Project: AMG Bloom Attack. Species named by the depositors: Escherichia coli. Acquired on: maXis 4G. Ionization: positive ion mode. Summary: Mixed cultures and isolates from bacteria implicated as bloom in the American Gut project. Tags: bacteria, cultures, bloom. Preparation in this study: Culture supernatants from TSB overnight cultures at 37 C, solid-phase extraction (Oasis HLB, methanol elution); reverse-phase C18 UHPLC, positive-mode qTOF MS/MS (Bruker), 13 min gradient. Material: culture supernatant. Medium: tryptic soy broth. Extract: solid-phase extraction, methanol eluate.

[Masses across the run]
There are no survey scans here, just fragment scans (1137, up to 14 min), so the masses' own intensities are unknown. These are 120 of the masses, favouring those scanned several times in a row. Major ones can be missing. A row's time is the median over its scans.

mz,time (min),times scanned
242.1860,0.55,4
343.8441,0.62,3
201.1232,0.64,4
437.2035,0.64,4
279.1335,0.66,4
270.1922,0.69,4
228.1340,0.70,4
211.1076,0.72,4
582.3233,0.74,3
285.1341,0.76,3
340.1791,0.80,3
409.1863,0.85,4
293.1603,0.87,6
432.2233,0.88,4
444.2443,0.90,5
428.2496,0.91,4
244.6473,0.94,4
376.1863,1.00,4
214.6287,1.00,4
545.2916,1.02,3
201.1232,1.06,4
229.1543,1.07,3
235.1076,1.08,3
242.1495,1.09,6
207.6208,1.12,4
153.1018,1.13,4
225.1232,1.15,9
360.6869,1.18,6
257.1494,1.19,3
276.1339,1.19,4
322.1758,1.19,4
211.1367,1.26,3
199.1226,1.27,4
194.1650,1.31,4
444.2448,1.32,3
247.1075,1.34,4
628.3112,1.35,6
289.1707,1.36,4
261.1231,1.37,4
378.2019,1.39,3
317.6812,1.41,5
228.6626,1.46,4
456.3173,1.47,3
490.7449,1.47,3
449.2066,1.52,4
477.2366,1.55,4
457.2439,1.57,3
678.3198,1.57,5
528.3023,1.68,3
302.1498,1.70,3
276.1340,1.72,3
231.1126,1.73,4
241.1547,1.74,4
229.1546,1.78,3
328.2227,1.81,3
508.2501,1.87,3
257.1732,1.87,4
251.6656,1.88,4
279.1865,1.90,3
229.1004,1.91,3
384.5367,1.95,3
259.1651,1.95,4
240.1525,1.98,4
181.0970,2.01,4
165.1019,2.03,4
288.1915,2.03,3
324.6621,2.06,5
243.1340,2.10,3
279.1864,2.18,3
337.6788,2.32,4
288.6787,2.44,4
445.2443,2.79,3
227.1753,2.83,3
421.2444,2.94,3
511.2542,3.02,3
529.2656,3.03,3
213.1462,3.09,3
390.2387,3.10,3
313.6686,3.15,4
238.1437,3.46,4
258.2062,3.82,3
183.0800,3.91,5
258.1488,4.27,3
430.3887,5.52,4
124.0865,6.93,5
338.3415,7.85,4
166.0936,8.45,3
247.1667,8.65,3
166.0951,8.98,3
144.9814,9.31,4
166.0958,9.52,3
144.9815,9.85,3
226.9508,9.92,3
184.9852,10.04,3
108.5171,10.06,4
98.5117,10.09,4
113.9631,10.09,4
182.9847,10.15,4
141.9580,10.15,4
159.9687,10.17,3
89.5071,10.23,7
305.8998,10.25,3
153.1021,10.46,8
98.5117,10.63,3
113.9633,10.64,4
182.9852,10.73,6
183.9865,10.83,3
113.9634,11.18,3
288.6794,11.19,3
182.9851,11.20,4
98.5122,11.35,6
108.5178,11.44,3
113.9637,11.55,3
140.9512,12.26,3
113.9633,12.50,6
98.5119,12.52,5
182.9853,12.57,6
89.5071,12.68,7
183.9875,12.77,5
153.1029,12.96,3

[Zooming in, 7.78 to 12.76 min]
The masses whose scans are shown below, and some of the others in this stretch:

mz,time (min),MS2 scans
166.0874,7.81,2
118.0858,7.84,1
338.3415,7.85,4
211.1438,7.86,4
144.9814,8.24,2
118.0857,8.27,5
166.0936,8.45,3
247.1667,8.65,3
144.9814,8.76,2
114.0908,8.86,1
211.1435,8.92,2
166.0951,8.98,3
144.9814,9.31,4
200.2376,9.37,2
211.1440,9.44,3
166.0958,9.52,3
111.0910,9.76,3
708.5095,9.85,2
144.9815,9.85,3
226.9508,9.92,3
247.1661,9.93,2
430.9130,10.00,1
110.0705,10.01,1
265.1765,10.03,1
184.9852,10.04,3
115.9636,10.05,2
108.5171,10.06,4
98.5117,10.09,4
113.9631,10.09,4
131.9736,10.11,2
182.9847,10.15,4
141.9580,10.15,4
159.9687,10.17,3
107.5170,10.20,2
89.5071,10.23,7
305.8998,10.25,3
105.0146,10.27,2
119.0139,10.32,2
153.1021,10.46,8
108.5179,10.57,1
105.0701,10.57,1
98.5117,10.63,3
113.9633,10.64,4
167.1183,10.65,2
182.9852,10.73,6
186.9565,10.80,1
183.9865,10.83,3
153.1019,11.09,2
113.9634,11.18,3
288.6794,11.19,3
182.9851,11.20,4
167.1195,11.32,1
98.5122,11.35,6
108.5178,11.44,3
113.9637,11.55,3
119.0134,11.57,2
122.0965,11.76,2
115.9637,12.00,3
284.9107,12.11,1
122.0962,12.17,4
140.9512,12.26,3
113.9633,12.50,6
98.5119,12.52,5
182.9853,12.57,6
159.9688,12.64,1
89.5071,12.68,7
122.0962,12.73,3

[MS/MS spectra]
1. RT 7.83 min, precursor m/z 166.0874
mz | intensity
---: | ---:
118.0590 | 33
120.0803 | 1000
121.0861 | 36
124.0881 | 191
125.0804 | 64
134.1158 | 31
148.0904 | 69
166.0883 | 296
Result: Ion C9H12NO2+, likely [M+H]+ of C9H11NO2; structure open. A better scan would help confirm this. Estimated probability 0.86.
Structure candidates for C9H11NO2 [M+H]+, most likely first:
- Phenylalanine, NC(Cc1ccccc1)C(=O)O (28%)
- something else (72%)
Peak assignments:
- 120.0803: C8H10N+ (loss of CH2O2)

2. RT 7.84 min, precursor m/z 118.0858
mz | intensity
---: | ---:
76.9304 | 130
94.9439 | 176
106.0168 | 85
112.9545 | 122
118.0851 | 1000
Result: Composition C5H12NO2+; not identified further. A better scan would help confirm this.

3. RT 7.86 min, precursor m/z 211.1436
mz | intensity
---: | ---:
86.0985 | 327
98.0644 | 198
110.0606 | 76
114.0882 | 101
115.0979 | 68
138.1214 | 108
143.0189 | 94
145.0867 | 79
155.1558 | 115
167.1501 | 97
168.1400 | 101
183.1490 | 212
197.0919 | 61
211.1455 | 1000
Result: Composition C11H19N2O2+; not identified further.

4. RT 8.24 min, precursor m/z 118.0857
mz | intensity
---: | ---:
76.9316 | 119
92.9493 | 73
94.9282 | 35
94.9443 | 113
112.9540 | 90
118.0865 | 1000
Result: Ion formula probably C5H12NO2+.

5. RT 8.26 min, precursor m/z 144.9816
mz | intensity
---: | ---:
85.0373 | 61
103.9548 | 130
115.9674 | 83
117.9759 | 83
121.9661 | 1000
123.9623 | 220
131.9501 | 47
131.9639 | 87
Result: Likely inorganic or metal-containing ion. Estimated probability 0.80.

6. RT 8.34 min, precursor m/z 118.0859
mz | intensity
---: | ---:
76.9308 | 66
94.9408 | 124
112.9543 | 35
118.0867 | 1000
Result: Ion formula probably C5H12NO2+. A better scan would help confirm this.

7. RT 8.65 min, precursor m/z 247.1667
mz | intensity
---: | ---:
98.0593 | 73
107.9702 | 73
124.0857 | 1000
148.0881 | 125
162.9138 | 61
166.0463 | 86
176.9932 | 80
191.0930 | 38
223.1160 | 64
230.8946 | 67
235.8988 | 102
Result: Ion formula probably C12H19N6+. A better scan would help confirm this. Estimated probability 0.90.
Peak assignments:
- 124.0857: C6H10N3+

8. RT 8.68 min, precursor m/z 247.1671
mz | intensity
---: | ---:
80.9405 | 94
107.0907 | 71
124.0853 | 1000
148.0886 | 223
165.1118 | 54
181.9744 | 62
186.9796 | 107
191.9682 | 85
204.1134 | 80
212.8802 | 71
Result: Ion formula probably C12H19N6+. A better scan would help confirm this. Estimated probability 0.90.
Peak assignments:
- 165.1118: C8H13N4+ (loss of C4H6N2)
- 124.0853: C6H10N3+

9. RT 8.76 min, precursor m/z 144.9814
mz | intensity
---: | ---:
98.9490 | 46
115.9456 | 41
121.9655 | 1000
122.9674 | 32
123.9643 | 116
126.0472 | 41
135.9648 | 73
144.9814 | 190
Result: Likely inorganic or metal-containing ion. Estimated probability 0.80.

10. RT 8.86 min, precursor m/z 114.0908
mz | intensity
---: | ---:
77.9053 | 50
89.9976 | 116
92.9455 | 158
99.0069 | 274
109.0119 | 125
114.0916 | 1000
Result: Composition C6H12NO+; not identified further. A better scan would help confirm this.

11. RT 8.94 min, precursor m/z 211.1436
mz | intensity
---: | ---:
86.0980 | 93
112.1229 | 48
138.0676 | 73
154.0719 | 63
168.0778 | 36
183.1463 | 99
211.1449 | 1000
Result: Ion formula probably C11H19N2O2+.

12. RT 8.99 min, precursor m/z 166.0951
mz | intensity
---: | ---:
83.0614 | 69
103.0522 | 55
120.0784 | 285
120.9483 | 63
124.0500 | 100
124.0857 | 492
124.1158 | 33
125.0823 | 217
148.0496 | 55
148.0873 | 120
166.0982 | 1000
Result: Ion C8H12N3O+, likely [M+H]+ of C8H11N3O; structure open. Estimated probability 0.82.
Peak assignments:
- 166.0982: precursor
- 148.0873: C8H10N3+ (loss of H2O)
- 124.0857: C6H10N3+ (loss of C2H2O)
- 124.0500: C5H6N3O+ (loss of C3H6)
- 83.0614: C4H7N2+ (loss of C4H5NO)

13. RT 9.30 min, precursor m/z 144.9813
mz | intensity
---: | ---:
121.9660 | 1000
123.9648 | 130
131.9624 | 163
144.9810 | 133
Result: Likely inorganic or metal-containing ion. Estimated probability 0.80.

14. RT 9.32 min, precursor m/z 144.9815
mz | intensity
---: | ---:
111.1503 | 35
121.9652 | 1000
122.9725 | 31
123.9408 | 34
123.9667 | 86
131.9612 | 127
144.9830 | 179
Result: Likely inorganic or metal-containing ion. Estimated probability 0.80.

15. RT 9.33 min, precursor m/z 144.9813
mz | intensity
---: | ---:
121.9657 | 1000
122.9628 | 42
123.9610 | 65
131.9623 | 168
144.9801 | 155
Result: Likely inorganic or metal-containing ion. Estimated probability 0.80.

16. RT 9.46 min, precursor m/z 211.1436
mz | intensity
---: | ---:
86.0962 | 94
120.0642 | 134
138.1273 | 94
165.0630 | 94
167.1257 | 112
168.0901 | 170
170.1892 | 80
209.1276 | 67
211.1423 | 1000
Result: Composition C11H19N2O2+; not identified further. A better scan would help confirm this.

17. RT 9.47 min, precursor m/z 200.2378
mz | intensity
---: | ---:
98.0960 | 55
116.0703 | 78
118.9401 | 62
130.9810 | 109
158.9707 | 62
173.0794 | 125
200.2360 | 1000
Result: Ion formula probably C13H30N+.

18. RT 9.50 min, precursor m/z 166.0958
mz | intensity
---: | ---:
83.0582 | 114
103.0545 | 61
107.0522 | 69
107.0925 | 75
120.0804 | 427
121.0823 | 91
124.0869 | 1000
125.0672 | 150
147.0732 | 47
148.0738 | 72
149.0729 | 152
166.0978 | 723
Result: Ion C8H12N3O+, likely [M+H]+ of C8H11N3O; structure open. A better scan would help confirm this. Estimated probability 0.79.
Peak assignments:
- 166.0978: precursor
- 124.0869: C6H10N3+ (loss of C2H2O)

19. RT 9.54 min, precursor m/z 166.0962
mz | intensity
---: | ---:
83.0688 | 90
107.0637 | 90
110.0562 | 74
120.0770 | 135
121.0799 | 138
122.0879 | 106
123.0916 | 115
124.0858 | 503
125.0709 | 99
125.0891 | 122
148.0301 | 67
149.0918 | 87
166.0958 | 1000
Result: Ion formula probably C8H12N3O+. A better scan would help confirm this.

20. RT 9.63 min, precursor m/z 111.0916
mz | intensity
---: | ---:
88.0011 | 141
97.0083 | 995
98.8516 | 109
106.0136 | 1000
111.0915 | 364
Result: Ion formula probably C6H11N2+. Much of the strong signal is not assigned to this ion.

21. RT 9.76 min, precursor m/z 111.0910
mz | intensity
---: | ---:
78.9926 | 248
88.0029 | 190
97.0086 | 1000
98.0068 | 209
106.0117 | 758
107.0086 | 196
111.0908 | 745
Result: Ion formula probably C6H11N2+. A better scan would help confirm this. Much of the strong signal is not assigned to this ion.

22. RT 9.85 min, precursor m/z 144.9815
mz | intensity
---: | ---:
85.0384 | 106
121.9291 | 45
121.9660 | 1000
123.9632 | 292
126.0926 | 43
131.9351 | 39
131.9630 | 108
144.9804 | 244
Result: Likely inorganic or metal-containing ion. Estimated probability 0.80.

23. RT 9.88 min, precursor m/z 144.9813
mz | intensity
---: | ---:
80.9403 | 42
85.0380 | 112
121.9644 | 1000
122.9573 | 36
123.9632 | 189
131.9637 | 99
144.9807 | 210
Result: Likely inorganic or metal-containing ion. Estimated probability 0.80.

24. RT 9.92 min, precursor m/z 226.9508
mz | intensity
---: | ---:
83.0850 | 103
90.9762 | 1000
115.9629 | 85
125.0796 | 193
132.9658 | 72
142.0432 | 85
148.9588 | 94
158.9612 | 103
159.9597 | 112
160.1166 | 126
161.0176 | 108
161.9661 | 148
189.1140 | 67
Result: Likely salt cluster ion. A better scan would help confirm this. Estimated probability 0.95.

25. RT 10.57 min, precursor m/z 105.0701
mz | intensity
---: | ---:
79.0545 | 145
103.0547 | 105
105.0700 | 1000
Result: Composition C8H9+; not identified further. Estimated probability 1.00.
Structure candidates for C8H10O [M+H-H2O]+, most likely first:
- 1-Phenylethanol, CC(O)c1ccccc1 (25%)
- 1-ethenylcyclohexa-2,4-dien-1-ol, C=CC1(O)C=CC=CC1 (4%)
- something else (71%)
Peak assignments:
- 105.0700: precursor
- 79.0545: C6H7+ (loss of C2H2)

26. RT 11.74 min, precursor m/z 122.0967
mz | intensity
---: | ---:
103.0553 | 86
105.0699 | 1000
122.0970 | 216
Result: Composition C8H12N+; not identified further. Estimated probability 1.00. Likely class: Benzene and substituted derivatives.
Peak assignments:
- 122.0970: precursor
- 105.0699: C8H9+ (loss of NH3)

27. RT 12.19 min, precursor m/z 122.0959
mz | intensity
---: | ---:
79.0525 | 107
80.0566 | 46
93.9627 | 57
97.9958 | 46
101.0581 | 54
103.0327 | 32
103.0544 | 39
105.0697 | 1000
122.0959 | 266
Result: Composition C8H12N+; not identified further. Estimated probability 1.00. Likely class: Benzene and substituted derivatives.
Peak assignments:
- 122.0959: precursor
- 105.0697: C8H9+ (loss of NH3)
- 79.0525: C6H7+ (loss of C2H5N)

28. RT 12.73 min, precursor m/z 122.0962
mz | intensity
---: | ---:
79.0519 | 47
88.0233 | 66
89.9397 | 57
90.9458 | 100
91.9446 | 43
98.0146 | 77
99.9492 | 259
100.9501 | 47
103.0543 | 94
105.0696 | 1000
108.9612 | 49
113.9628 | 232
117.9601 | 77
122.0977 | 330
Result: Composition C8H12N+; not identified further. Estimated probability 0.98. Likely class: Benzene and substituted derivatives.
Peak assignments:
- 105.0696: C8H9+ (loss of NH3)

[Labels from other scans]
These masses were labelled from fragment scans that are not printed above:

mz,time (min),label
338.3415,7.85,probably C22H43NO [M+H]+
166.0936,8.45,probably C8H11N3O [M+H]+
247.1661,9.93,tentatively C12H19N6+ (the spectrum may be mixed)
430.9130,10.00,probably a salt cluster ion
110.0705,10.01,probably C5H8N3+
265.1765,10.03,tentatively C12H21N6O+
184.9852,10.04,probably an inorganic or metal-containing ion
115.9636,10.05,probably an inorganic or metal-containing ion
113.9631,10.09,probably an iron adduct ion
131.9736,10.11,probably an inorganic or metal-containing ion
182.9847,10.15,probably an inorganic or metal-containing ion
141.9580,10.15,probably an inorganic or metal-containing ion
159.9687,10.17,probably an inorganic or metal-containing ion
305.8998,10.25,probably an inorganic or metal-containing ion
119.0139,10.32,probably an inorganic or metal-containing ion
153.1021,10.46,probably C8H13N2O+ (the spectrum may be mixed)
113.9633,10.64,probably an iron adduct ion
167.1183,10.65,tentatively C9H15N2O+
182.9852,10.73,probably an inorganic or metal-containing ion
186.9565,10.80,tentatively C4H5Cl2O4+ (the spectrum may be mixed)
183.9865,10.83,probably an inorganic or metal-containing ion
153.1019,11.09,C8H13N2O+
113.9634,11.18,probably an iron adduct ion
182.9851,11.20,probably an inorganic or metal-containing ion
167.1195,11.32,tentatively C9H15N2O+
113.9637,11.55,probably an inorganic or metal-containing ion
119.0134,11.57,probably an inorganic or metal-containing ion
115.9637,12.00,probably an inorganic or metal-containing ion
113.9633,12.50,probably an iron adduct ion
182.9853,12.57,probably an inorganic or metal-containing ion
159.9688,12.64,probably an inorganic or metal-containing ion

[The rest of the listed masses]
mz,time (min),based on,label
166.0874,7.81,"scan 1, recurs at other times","probably C9H11NO2 [M+H]+ (perhaps background, or a peak's tail)"
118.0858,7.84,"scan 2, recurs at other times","probably C5H12NO2+ (perhaps background, or a peak's tail)"
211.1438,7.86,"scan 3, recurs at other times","probably C11H19N2O2+ (perhaps background, or a peak's tail)"
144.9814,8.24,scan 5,probably an inorganic or metal-containing ion
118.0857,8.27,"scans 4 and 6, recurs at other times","tentatively C5H12NO2+ (perhaps background, or a peak's tail)"
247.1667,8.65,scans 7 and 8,tentatively C12H19N6+
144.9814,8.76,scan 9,probably an inorganic or metal-containing ion
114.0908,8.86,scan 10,probably C6H12NO+
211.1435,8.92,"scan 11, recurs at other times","tentatively C11H19N2O2+ (perhaps background, or a peak's tail)"
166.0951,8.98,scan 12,probably C8H11N3O [M+H]+
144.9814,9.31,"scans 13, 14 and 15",probably an inorganic or metal-containing ion
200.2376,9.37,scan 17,tentatively C13H30N+
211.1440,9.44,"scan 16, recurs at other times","probably C11H19N2O2+ (perhaps background, or a peak's tail)"
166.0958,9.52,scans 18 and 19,probably C8H11N3O [M+H]+
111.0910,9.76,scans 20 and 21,tentatively C6H11N2+ (the spectrum may be mixed)
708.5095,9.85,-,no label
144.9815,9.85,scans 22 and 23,probably an inorganic or metal-containing ion
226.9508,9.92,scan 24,probably a salt cluster ion
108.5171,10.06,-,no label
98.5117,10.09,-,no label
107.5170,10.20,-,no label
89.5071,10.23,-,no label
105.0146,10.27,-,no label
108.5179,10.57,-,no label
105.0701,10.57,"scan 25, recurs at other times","C8H9+ (perhaps background, or a peak's tail)"
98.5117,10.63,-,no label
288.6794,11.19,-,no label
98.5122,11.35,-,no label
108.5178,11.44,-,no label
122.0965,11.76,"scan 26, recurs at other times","C8H12N+ (perhaps background, or a peak's tail)"
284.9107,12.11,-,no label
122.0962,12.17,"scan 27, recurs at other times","C8H12N+ (perhaps background, or a peak's tail)"
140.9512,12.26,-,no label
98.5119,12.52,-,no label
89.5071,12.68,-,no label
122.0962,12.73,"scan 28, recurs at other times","C8H12N+ (perhaps background, or a peak's tail)"